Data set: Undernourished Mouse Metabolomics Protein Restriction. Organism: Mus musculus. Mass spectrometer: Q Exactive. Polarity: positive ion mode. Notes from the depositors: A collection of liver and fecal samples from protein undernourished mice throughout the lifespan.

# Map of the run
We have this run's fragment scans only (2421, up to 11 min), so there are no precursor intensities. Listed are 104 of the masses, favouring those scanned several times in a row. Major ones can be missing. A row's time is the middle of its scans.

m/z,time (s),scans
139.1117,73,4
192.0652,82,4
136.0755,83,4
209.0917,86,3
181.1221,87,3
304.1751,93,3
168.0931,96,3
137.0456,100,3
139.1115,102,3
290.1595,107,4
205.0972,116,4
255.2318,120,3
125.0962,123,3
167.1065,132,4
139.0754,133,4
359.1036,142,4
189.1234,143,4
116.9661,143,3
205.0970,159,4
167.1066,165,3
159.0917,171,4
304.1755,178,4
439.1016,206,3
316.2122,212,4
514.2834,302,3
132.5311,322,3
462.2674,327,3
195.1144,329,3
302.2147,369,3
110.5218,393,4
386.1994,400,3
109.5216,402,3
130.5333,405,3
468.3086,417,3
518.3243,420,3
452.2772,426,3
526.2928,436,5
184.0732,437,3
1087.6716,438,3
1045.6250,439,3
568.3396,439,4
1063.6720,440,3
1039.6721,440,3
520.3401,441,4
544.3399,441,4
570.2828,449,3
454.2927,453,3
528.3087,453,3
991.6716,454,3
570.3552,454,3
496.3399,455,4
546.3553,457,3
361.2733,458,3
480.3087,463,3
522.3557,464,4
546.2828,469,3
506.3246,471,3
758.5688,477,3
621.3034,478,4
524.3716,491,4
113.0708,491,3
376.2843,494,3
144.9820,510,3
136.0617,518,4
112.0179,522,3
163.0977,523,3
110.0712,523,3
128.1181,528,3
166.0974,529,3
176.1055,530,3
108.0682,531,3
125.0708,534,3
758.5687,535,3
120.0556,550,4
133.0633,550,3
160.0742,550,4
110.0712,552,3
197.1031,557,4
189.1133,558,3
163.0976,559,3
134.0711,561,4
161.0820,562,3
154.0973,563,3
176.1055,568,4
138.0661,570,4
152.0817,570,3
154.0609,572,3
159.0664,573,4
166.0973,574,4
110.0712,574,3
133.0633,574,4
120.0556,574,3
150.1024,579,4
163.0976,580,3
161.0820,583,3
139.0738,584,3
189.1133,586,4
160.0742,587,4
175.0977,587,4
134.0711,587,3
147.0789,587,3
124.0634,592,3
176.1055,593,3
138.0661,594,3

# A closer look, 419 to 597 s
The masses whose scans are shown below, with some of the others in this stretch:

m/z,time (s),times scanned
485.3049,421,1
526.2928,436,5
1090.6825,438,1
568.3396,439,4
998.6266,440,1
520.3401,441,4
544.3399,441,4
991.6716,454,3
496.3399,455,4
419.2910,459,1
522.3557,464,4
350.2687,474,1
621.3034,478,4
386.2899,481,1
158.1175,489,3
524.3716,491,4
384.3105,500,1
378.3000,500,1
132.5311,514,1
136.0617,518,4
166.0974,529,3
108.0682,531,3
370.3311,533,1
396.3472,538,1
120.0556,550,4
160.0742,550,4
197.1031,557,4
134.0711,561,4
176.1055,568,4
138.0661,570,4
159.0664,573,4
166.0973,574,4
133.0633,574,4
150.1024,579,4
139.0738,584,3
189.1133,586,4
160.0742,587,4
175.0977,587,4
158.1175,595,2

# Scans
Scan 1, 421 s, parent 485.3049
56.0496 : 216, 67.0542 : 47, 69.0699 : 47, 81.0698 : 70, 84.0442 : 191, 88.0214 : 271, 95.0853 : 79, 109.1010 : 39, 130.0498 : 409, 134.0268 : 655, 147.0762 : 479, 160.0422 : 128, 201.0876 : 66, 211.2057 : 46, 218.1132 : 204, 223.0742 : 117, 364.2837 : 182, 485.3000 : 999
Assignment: Low-mass fragments fit 147.0762 C5H11N2O3+, 130.0498 C5H8NO3+, 95.0853 C7H11+, 84.0442 C4H6NO+, 56.0496 C3H6N+. Tentative formulas, best first: C25H45N2O5S+, score 0.26. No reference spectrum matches.

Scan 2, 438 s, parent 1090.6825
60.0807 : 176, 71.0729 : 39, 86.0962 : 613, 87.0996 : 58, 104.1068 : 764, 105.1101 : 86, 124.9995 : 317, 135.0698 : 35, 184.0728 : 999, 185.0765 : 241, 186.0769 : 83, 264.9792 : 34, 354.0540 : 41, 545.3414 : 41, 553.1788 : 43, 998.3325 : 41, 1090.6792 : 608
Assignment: Low-mass fragments fit 104.1068 C5H14NO+, 86.0962 C5H12N+, 60.0807 C3H10N+. No formula scored well. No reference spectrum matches.

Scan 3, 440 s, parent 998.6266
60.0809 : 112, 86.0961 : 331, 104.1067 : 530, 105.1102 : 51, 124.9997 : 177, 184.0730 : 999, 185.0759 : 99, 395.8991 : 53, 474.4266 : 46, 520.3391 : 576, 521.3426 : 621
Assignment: Low-mass fragments fit 104.1067 C5H14NO+, 86.0961 C5H12N+, 60.0809 C3H10N+. No formula scored well. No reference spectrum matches.

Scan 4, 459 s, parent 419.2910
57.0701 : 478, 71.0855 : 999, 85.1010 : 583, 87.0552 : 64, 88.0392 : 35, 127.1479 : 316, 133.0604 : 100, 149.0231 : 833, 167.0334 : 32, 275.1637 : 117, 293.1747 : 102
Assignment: Tentative formulas, best first: C24H39N2O4+, score 0.84. Assuming C24H39N2O4+: fragments: 149.0231 C8H5O3+, 85.1010 C6H13+, 71.0855 C5H11+. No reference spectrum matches.

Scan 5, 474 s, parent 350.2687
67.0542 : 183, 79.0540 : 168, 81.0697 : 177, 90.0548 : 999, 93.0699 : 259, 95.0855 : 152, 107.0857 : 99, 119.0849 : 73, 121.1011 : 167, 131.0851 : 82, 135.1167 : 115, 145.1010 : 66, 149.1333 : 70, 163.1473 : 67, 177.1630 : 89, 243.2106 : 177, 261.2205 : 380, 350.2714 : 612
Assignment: Peaks explained: 93.0699 C7H9+, 90.0548 C3H8NO2+, 67.0542 C5H7+. C21H35NO3, [M+H]+: FA 18:3 amide of alanine or an isomer (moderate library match).

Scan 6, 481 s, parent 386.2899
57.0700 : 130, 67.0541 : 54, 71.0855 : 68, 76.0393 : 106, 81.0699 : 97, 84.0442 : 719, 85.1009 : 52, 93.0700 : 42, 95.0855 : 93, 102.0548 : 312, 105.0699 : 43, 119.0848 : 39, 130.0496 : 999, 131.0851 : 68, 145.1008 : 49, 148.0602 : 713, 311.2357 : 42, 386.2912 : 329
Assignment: [M+H]+ of C21H39NO5; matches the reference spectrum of C(CCCCCCCCC)CCCCCC(=O)NC(CCC(=O)O)C(=O)O. The spectrum does not place double bonds or branches.

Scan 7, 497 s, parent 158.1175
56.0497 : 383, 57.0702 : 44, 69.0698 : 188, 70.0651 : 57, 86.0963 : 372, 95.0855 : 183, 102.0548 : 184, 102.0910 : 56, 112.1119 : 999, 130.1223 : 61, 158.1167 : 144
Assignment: Assigned ions: 112.1119 C7H14N+, 95.0855 C7H11+, 69.0698 C5H9+, 56.0497 C3H6N+. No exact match. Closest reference: Azepane-2-carboxylic acid, O=C(O)C1CCCCCN1 ([M+H]+ 144.1019), shifted by +14.0157 (+CH2). Likely C8H15NO2, observed as [M+H]+. The link is tentative.

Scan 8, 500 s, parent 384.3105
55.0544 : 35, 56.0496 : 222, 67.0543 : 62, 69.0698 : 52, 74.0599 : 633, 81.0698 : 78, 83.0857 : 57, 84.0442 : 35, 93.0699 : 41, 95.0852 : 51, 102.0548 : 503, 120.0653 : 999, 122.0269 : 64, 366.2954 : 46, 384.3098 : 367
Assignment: The ion is C22H42NO4+. Class: Carboxylic acids and derivatives.

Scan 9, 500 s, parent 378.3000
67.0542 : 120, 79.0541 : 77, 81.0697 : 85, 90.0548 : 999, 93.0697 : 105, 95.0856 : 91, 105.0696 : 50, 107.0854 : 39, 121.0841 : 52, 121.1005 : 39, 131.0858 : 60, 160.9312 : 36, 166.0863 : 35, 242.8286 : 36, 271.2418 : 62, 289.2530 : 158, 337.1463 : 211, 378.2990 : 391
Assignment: Fragment formulas: 289.2530 C20H33O+, 90.0548 C3H8NO2+. The ion is C23H40NO3+. Class: Carboxylic acids and derivatives.

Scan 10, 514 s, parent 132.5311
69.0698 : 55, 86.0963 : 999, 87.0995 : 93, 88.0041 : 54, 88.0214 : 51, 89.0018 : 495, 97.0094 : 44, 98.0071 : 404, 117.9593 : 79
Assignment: No formula scored well. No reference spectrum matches.

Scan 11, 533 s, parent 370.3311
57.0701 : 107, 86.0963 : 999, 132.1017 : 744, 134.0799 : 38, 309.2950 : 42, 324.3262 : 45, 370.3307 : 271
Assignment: Fragments: 324.3262 C21H42NO+, 132.1017 C6H14NO2+, 86.0963 C5H12N+, 57.0701 C4H9+. Likely formula C22H43NO3 ([M+H]+, ion C22H44NO3+). Class: Carboxylic acids and derivatives.

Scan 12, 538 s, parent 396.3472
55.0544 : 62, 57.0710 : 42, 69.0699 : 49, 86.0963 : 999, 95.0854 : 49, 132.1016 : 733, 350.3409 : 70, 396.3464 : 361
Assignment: Likely formula C24H45NO3 ([M+H]+, ion C24H46NO3+). Class: Carboxylic acids and derivatives.

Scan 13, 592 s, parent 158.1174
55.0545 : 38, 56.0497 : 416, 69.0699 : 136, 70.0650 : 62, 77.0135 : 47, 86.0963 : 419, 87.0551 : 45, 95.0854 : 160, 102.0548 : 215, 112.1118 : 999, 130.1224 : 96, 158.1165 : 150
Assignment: Assigned product ions: 112.1118 C7H14N+, 95.0854 C7H11+, 69.0699 C5H9+, 56.0497 C3H6N+. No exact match. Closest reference: Pipecolic acid, O=C(O)C1CCCCN1 ([M+H]+ 130.0863), shifted by +28.0313 (+C2H4). So [M+H]+ of C8H15NO2. The scaffold is a hypothesis.

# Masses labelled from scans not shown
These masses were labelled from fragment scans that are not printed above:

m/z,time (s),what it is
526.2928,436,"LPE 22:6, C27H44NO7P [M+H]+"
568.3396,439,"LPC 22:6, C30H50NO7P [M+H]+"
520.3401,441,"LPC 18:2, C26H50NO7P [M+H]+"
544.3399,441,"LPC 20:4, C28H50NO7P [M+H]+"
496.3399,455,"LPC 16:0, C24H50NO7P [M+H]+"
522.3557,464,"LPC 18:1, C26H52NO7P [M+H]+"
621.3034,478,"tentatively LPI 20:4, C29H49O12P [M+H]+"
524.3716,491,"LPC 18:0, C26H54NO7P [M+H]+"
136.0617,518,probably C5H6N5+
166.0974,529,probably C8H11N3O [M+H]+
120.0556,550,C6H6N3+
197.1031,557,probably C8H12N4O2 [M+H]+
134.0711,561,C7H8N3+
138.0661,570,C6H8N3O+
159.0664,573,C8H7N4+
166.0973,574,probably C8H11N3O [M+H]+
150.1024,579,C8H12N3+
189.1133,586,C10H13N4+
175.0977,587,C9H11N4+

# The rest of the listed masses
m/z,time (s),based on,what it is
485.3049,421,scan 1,not assigned
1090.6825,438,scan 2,not assigned
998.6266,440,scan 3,not assigned
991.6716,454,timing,probably [2M+H]+ of the molecule that gives 496.3399 (LPC 16:0)
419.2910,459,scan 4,not assigned
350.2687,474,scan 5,"tentatively FA 18:3 amide of alanine or an isomer, C21H35NO3 [M+H]+"
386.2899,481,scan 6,"putatively CCCCCCCCCCCCCCCC(=O)NC(CCC(=O)O)C(=O)O or an isomer, C21H39NO5 [M+H]+"
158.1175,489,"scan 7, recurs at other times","probably C8H15NO2 [M+H]+ (perhaps background, or a peak's tail)"
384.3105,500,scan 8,C22H42NO4+
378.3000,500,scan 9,C23H40NO3+
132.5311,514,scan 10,not assigned
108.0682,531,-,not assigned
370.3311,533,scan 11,probably C22H43NO3 [M+H]+
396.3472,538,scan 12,probably C24H45NO3 [M+H]+
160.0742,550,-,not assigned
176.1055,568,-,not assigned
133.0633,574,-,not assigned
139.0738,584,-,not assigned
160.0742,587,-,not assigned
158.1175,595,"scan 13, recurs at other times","probably C8H15NO2 [M+H]+ (perhaps background, or a peak's tail)"

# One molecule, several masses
- At 455 s, 2 masses probably come from one molecule, LPC 16:0 (C24H50NO7P): 496.3399 [M+H]+ and 991.6716 [2M+H]+.